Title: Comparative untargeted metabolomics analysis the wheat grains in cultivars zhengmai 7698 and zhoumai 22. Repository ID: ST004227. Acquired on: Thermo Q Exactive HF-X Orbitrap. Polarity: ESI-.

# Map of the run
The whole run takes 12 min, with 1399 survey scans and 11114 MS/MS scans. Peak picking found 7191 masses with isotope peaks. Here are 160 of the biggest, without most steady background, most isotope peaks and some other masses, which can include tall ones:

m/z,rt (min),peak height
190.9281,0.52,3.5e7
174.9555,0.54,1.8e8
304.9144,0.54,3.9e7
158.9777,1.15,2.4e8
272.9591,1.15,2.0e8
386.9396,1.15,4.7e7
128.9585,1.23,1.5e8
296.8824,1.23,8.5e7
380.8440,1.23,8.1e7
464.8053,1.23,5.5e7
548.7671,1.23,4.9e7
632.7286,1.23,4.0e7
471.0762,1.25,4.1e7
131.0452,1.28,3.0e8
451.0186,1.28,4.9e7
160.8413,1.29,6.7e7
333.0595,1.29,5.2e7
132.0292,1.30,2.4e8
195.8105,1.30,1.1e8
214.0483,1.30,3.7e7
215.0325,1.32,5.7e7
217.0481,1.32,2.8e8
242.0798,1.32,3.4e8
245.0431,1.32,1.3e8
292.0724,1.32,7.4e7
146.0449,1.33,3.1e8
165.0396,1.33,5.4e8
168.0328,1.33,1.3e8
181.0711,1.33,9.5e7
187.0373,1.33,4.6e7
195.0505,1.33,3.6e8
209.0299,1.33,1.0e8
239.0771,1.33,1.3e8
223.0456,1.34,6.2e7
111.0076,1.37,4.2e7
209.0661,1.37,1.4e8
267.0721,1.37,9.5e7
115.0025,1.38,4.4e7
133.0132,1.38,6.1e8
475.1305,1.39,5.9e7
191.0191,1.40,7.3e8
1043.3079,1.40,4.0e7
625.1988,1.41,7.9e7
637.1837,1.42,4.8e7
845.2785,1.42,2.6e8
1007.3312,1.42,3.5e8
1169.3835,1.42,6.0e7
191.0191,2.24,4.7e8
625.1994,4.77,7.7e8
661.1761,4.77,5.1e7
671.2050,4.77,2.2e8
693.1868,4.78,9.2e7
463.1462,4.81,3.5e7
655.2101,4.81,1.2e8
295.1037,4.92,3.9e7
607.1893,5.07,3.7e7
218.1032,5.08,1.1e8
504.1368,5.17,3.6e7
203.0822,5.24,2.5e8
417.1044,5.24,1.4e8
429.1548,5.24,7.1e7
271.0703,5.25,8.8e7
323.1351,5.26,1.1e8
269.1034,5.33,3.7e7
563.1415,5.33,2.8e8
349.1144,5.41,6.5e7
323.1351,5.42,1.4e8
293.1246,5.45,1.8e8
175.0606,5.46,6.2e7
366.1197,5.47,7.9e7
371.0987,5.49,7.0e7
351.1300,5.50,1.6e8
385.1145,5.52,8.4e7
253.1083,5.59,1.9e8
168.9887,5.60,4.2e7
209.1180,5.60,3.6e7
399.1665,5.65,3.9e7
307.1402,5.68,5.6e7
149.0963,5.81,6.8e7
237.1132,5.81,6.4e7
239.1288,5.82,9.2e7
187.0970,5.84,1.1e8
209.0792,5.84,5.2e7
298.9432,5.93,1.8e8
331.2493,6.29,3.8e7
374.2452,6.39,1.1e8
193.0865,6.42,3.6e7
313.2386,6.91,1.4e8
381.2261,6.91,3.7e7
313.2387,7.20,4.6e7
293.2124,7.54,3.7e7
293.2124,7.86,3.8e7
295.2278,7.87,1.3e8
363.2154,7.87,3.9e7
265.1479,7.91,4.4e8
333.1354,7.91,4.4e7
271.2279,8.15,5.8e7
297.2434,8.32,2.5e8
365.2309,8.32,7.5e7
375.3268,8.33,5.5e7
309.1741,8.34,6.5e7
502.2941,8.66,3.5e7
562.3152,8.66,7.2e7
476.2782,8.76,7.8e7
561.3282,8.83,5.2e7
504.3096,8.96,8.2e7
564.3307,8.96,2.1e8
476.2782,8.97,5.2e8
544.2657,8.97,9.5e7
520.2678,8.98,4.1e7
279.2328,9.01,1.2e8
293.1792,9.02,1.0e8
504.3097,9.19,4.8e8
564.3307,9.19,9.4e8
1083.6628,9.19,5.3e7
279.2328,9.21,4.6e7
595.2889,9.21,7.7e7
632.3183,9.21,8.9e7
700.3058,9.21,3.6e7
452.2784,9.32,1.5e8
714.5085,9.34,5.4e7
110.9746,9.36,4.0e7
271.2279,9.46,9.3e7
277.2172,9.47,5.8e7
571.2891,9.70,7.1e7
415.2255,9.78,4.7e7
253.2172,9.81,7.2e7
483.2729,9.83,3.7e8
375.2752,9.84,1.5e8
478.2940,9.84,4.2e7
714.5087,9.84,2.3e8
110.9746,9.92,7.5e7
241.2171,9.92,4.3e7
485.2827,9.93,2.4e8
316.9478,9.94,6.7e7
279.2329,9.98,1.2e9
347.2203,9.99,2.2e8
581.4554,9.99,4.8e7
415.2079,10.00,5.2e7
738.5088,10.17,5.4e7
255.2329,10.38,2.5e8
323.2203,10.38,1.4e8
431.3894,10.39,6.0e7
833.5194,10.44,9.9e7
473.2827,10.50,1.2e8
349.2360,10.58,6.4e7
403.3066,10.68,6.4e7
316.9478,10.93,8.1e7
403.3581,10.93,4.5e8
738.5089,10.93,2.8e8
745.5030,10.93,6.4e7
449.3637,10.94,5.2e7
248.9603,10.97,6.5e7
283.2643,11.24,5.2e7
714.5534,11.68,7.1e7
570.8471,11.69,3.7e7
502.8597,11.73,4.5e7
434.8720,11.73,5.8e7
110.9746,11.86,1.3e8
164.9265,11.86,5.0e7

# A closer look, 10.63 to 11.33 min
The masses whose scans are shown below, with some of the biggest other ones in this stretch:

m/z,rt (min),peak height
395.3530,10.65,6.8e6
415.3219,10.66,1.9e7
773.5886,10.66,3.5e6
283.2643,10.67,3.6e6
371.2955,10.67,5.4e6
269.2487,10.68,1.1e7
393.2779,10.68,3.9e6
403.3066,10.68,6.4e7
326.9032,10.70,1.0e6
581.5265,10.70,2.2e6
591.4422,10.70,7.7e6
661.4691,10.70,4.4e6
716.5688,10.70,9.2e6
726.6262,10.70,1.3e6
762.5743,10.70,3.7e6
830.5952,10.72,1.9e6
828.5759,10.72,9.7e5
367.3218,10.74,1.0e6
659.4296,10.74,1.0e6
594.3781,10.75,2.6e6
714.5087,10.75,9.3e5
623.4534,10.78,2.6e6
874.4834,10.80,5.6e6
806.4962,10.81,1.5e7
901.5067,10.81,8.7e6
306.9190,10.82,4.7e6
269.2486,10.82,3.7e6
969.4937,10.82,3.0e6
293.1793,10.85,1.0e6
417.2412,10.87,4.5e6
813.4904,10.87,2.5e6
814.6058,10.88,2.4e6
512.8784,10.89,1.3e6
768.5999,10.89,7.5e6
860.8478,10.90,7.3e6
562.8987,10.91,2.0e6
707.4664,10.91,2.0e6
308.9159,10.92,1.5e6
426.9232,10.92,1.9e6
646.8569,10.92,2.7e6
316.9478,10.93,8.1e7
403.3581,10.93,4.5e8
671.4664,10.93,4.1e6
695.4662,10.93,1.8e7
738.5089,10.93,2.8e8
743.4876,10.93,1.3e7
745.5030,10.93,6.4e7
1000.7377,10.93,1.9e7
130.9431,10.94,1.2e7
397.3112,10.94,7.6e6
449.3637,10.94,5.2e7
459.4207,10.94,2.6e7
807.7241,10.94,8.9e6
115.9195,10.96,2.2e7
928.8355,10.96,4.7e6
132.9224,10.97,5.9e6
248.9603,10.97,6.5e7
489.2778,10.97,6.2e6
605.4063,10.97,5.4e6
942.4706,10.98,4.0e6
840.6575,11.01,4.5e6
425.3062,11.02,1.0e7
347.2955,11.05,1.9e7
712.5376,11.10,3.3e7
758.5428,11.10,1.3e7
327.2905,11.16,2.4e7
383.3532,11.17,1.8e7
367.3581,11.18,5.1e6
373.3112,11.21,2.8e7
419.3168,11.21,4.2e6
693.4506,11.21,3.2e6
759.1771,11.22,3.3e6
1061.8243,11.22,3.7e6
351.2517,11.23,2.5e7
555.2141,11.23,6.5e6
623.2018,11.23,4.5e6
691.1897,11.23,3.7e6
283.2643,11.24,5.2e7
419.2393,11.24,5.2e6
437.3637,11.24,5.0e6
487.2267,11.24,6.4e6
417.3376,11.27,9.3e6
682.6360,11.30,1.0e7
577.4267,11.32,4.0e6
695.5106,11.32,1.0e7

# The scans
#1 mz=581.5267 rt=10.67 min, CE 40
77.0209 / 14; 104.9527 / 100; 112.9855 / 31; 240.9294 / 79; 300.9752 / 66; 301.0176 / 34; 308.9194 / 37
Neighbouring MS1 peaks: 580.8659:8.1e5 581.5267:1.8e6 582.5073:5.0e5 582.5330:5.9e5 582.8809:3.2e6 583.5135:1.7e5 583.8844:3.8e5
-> Likely inorganic or metal-containing ion. Estimated probability 0.80.

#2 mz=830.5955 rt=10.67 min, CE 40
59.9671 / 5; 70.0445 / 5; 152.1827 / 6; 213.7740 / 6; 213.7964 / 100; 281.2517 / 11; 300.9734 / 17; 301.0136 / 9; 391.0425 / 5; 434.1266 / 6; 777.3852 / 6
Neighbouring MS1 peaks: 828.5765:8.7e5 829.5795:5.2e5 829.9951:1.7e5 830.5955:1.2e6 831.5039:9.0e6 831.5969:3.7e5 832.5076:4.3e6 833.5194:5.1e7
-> Best ion formula, uncertain: C45H85NO10P-. A better scan would help confirm this. Some main peaks are unassigned, so the spectrum may be mixed.

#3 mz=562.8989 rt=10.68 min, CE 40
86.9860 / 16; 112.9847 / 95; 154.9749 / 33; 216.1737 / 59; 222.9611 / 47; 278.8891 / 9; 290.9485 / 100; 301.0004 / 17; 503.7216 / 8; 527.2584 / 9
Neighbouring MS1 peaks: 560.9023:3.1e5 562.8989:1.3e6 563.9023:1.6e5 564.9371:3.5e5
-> Likely inorganic or metal-containing ion. Estimated probability 0.80.

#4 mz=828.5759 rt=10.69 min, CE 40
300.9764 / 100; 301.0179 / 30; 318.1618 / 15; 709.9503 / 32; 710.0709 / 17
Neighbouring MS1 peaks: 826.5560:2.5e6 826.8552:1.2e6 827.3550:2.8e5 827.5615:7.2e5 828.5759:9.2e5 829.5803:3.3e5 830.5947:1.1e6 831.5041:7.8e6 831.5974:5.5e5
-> Best ion formula, uncertain: C45H83NO10P-.

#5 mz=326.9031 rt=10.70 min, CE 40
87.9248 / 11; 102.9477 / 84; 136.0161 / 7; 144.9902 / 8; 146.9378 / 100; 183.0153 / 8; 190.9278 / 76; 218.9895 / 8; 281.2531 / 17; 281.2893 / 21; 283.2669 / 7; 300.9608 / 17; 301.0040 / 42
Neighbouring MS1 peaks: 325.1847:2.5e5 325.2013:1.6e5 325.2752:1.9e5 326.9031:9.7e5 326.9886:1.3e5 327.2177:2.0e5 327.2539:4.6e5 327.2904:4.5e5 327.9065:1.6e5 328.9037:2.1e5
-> Likely inorganic or metal-containing ion. Estimated probability 0.80. The spectrum may be mixed.

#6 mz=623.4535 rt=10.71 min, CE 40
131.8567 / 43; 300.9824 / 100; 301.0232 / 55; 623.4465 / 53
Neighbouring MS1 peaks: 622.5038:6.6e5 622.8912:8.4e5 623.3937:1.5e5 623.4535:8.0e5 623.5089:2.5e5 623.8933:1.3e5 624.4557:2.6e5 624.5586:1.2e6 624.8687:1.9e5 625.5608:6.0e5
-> Best ion formula, uncertain: C36H63O8-. A better scan would help confirm this. Some main peaks are unassigned, so the spectrum may be mixed. The spectrum may be mixed.

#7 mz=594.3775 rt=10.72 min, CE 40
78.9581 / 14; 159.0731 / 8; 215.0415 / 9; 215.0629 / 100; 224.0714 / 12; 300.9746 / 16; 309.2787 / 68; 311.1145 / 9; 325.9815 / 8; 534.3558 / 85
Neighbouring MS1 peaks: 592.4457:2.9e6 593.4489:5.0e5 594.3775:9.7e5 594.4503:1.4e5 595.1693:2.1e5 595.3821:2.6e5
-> Lipid: LPC 20:1 (C28H56NO7P, [M+HCOO]-).
Fragment ions:
78.9581 = O3P-
309.2787 = C20H37O2-

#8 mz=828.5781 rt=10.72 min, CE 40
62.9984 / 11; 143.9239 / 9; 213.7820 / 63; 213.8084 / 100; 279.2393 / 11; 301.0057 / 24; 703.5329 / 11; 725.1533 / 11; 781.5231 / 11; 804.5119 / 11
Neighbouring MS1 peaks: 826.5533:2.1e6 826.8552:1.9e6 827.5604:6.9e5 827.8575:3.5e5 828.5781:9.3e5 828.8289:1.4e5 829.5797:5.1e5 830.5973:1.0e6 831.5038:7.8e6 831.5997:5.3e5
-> Best ion formula, uncertain: C45H83NO10P-. Some main peaks are unassigned, so the spectrum may be mixed.

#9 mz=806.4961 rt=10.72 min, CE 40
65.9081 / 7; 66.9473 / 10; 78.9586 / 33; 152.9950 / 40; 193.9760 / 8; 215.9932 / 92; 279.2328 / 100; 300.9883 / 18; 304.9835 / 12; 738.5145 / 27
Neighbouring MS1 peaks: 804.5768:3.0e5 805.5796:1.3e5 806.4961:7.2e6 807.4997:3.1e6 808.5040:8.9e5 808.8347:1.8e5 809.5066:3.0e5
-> The ion is C42H74NNaO10P-. Estimated probability 0.98. Class: Glycerophospholipids. Another ion of the same compound would help confirm this.
Fragment ions:
78.9586 = O3P-

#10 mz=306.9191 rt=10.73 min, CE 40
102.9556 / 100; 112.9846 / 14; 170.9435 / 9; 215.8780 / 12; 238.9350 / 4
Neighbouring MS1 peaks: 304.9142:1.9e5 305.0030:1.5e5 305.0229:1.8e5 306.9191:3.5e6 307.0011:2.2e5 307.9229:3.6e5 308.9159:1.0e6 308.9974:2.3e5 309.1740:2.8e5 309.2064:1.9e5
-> Likely inorganic or metal-containing ion. Estimated probability 0.80.

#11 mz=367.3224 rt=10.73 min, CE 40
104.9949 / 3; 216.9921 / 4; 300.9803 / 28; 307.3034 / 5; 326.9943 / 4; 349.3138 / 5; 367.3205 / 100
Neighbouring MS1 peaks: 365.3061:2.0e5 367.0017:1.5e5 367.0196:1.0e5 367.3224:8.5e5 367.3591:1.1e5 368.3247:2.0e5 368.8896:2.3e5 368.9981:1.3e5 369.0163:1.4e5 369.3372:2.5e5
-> Best ion formula, uncertain: C23H43O3-.

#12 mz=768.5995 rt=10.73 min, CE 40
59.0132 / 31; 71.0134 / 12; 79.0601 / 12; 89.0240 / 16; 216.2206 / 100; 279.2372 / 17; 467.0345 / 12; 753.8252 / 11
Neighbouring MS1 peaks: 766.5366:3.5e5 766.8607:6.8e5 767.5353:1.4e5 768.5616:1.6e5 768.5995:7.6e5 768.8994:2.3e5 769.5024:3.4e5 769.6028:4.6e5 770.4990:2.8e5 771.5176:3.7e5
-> Best ion formula, uncertain: C44H82NO9-. Some main peaks are unassigned, so the spectrum may be mixed.

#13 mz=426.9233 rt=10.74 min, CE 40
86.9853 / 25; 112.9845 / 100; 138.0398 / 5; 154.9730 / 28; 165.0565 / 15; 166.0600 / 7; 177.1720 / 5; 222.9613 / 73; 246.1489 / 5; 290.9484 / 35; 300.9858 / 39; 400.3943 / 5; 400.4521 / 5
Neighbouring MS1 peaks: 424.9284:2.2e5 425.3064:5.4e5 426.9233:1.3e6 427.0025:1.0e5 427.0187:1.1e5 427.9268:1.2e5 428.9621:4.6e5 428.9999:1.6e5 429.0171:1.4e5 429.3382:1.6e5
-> Likely inorganic or metal-containing ion. Estimated probability 0.80.

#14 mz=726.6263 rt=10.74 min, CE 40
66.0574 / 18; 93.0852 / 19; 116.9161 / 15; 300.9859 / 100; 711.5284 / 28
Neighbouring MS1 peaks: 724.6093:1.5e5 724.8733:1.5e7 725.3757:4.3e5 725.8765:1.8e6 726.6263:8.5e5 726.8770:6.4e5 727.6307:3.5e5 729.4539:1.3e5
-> Best ion formula, uncertain: C43H84NO7-. Another ion of the same compound would help confirm this. Some main peaks are unassigned, so the spectrum may be mixed. The spectrum may be mixed.

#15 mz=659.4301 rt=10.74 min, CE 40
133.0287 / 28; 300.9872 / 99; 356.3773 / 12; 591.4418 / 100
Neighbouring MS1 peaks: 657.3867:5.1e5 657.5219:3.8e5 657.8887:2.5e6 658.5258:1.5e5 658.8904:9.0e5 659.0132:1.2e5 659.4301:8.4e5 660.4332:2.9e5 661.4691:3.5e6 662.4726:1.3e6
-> Best ion formula, uncertain: C40H60NaO6-. Another ion of the same compound would help confirm this. The spectrum may be mixed.

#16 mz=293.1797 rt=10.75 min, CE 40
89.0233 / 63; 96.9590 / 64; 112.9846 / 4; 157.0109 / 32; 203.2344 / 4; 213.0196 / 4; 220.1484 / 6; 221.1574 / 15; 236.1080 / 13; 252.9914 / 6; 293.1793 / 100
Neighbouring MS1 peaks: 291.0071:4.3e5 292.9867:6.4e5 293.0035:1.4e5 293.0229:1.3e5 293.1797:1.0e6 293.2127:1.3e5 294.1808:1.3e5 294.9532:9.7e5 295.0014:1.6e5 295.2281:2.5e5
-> Ranked ion formulas (unconfirmed): C14H29O4S- 0.73. The first would be C14H30O4S as [M-H]-. If C14H29O4S-: peaks explained: 221.1574 C11H25O2S-, 96.9590 HO4S-, 89.0233 C3H5O3-. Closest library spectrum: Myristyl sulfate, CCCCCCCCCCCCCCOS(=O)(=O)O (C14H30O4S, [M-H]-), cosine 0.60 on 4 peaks; too weak to name it. The spectrum may be mixed.

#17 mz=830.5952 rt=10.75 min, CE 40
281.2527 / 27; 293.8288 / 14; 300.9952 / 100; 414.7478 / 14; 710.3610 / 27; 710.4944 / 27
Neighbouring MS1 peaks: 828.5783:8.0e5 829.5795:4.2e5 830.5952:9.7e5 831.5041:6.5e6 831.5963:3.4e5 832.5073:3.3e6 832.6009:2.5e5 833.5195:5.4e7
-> Best ion formula, uncertain: C45H85NO10P-. A better scan would help confirm this.

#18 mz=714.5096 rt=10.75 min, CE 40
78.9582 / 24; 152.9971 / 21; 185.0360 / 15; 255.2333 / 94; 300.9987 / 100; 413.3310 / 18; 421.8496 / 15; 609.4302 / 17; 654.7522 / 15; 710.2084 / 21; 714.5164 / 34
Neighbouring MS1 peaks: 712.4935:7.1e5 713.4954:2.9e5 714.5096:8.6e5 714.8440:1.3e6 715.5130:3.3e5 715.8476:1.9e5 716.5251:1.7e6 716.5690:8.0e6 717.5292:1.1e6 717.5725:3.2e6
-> Best ion formula, uncertain: C39H73NO8P-. The spectrum may be mixed.

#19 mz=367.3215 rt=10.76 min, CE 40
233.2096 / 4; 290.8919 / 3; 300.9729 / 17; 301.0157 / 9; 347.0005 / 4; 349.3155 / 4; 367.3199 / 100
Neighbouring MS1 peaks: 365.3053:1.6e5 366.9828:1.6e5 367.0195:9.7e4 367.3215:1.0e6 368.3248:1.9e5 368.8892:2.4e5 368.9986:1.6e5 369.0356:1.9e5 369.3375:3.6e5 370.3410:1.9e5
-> Best ion formula, uncertain: C23H43O3-.

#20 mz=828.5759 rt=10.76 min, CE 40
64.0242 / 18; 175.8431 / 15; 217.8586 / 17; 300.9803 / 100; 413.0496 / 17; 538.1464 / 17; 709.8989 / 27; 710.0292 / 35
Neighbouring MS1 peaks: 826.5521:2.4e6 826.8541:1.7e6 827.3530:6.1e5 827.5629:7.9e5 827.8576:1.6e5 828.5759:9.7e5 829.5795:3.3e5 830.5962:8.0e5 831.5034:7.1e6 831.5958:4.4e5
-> Best ion formula, uncertain: C45H83NO10P-. Some main peaks are unassigned, so the spectrum may be mixed.

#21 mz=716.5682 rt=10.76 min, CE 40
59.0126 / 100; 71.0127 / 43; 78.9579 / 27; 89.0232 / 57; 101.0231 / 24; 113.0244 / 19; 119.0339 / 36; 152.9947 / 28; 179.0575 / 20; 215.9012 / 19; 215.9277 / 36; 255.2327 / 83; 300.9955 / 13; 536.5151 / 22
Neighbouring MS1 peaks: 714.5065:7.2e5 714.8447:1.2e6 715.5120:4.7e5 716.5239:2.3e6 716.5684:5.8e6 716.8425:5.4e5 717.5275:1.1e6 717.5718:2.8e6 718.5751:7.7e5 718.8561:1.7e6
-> Likely the lipid HexCer 34:0;O3 (C40H79NO9, [M-H]-). Estimated probability 0.85.
Fragment ions:
59.0126 = C2H3O2-
71.0127 = C3H3O2-
89.0232 = C3H5O3-
101.0231 = C4H5O3-
113.0244 = C5H5O3-
119.0339 = C4H7O4-
179.0575 = C9H9NO3-•
536.5151 = C38H66N-

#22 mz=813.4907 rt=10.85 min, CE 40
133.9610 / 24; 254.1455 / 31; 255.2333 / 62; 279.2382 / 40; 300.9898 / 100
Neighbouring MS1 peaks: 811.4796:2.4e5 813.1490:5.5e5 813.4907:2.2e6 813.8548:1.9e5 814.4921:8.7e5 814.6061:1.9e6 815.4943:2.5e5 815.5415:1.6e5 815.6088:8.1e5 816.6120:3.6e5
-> Best ion formula, uncertain: C41H75NaO12P-. Another ion of the same compound would help confirm this.

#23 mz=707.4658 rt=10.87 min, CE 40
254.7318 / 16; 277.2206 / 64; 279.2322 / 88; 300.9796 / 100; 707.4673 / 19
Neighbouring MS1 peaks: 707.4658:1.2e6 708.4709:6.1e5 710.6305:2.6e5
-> Best ion formula, uncertain: C40H68O8P-. Some main peaks are unassigned, so the spectrum may be mixed.

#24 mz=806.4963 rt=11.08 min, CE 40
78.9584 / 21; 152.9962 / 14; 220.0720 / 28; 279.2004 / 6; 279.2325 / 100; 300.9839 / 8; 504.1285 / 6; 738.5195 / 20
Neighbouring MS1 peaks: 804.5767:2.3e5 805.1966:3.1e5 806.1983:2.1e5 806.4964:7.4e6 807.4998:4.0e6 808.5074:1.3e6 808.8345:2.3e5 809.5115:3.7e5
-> Best ion formula, uncertain: C42H74NNaO10P-. Another ion of the same compound would help confirm this. Estimated probability 0.71.
Fragment ions:
78.9584 = O3P-

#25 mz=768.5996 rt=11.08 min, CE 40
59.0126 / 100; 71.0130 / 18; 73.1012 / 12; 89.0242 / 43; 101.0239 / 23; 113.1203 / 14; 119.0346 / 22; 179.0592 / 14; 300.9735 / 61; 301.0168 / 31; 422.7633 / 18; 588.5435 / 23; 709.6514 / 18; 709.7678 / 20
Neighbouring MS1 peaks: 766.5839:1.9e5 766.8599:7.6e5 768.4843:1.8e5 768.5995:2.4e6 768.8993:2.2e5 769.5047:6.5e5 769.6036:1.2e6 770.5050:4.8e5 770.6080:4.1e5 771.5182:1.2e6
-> C44H82NO9-; most likely C44H83NO9 as [M-H]-. No structure assigned. Estimated probability 0.88.
Fragment ions:
59.0126 = C2H3O2-
71.0130 = C3H3O2-
73.1012 = C5H13-
89.0242 = C3H5O3-
101.0239 = C4H5O3-
119.0346 = C4H7O4-
588.5435 = C39H72O3-•

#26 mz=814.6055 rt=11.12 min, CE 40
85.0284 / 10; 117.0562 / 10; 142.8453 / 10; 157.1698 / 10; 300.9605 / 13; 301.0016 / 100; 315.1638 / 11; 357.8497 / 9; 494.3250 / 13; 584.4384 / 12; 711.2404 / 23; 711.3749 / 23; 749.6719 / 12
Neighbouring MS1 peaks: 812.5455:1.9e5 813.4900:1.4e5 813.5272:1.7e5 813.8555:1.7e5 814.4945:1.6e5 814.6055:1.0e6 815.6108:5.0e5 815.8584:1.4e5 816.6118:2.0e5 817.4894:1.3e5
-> Elutes with scan 25, and together they fit one molecule, C44H83NO9, as [M-H]- there and [M+HCOO]- here. That would make the ion C45H84NO11-.

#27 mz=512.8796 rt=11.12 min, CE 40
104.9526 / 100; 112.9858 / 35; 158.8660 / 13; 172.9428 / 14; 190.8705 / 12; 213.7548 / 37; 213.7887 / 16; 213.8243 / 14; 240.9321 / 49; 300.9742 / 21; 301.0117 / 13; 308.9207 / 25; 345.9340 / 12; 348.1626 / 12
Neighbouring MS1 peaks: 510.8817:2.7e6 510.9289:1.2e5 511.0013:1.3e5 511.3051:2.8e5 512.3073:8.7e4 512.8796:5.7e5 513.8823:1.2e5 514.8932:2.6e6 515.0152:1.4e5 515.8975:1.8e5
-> Likely inorganic or metal-containing ion. Estimated probability 0.65.

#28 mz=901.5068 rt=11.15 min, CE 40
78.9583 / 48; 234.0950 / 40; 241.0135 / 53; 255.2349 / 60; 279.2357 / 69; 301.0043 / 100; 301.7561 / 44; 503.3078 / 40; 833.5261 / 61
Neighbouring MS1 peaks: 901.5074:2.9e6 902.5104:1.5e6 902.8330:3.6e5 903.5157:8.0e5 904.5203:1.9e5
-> The ion is C44H79NaO15P-. Another ion of the same compound would help confirm this.

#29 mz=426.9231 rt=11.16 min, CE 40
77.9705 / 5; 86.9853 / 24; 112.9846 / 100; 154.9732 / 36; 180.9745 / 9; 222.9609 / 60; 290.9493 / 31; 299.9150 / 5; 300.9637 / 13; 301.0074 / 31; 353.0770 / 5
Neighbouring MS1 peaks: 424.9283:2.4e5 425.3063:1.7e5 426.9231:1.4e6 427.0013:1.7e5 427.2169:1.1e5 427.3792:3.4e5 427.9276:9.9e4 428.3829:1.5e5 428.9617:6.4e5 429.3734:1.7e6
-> Likely inorganic or metal-containing ion. Estimated probability 0.80.

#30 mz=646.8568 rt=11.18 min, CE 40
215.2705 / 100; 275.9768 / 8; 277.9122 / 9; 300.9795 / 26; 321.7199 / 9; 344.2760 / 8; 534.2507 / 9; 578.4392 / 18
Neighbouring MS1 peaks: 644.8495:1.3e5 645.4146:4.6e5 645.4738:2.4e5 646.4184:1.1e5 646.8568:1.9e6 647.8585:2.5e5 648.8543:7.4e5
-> Likely inorganic or metal-containing ion. A better scan would help confirm this. Estimated probability 0.78.

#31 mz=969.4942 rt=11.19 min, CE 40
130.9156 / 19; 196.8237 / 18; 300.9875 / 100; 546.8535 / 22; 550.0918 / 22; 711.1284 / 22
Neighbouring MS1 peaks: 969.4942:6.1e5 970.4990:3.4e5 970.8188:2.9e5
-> Best ion formula, uncertain: C47H77F3O15P-. Another ion of the same compound would help confirm this.

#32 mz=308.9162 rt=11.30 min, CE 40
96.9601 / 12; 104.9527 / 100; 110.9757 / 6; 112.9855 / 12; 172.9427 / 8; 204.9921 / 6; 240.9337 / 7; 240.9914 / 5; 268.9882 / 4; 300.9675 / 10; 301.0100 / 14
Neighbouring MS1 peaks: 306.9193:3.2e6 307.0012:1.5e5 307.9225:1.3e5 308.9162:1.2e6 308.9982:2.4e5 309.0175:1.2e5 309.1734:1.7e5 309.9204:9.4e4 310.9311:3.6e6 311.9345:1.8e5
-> Likely inorganic or metal-containing ion. Estimated probability 0.80.

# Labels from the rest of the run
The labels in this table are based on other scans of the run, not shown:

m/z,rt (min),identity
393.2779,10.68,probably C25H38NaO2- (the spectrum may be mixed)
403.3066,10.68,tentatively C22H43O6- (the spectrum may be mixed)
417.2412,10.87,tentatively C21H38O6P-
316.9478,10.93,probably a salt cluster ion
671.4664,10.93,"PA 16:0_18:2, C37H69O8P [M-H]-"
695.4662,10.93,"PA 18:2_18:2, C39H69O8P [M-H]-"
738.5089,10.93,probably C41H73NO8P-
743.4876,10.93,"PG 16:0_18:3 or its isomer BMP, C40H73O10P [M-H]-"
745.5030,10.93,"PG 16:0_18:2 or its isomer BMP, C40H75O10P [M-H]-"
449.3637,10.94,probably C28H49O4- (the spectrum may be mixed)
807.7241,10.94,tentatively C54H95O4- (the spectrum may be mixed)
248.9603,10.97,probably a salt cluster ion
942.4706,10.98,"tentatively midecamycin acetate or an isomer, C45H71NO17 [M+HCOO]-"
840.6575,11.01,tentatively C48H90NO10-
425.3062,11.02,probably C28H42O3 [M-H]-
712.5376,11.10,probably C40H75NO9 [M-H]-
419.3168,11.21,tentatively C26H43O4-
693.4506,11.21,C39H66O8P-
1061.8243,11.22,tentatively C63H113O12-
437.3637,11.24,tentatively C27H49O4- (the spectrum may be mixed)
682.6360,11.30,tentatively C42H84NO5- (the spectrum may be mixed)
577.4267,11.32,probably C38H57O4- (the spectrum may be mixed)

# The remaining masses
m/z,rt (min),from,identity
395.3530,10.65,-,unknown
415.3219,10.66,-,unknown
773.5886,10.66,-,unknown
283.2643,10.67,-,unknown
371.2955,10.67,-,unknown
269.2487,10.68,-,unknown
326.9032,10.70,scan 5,probably an inorganic or metal-containing ion
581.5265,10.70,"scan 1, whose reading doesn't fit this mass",unknown
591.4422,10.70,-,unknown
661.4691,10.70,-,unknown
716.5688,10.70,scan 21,"likely HexCer 34:0;O3, C40H79NO9 [M-H]-"
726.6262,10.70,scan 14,tentatively C43H84NO7- (the spectrum may be mixed)
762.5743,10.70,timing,probably [M+HCOO]- of the molecule that gives 716.5688 (likely HexCer 34:0;O3)
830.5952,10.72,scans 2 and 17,tentatively C45H85NO10P- (the spectrum may be mixed)
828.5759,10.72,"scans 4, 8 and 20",tentatively C45H83NO10P-
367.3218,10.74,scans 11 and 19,tentatively C23H43O3-
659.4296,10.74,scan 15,tentatively C40H60NaO6- (the spectrum may be mixed)
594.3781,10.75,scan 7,"LPC 20:1, C28H56NO7P [M+HCOO]-"
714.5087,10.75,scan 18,tentatively C39H73NO8P- (the spectrum may be mixed)
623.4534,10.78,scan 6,tentatively C36H63O8- (the spectrum may be mixed)
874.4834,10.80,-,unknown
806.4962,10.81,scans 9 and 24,probably C42H74NNaO10P-
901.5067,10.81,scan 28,probably C44H79NaO15P-
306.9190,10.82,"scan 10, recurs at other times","probably an inorganic or metal-containing ion (perhaps background, or a peak's tail)"
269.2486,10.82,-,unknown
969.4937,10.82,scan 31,tentatively C47H77F3O15P-
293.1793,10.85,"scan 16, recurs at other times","unknown (perhaps background, or a peak's tail)"
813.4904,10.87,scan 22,tentatively C41H75NaO12P-
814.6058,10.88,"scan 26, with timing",probably [M+HCOO]- of the molecule that gives 768.5999 (C44H83NO9)
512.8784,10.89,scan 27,probably an inorganic or metal-containing ion
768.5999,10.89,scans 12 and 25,probably C44H83NO9 [M-H]-
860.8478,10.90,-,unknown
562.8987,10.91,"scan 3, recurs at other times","probably an inorganic or metal-containing ion (perhaps background, or a peak's tail)"
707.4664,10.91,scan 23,tentatively C40H68O8P- (the spectrum may be mixed)
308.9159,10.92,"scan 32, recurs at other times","probably an inorganic or metal-containing ion (perhaps background, or a peak's tail)"
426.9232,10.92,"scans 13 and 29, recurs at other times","probably an inorganic or metal-containing ion (perhaps background, or a peak's tail)"
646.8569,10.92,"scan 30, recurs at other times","probably an inorganic or metal-containing ion (perhaps background, or a peak's tail)"
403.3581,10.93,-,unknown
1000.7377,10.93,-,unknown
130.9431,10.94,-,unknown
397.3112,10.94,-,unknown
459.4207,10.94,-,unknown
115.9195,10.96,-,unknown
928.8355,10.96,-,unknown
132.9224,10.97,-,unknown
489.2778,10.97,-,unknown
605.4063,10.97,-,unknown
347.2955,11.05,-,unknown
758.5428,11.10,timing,probably [M+HCOO]- of the molecule that gives 712.5376 (C40H75NO9)
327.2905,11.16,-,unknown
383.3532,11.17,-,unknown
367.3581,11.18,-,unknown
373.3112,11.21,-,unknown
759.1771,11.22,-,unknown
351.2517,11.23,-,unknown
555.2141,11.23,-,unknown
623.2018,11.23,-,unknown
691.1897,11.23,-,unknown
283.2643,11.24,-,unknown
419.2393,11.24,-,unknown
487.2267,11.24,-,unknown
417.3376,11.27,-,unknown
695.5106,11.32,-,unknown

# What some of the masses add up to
- At 10.70 min, 2 masses probably come from one molecule, likely HexCer 34:0;O3 (C40H79NO9): 716.5688 [M-H]- and 762.5743 [M+HCOO]-.
- At 10.89 min, 2 masses probably come from one molecule, C44H83NO9: 768.5999 [M-H]- and 814.6058 [M+HCOO]-.
- At 11.10 min, 2 masses probably come from one molecule, C40H75NO9: 712.5376 [M-H]- and 758.5428 [M+HCOO]-.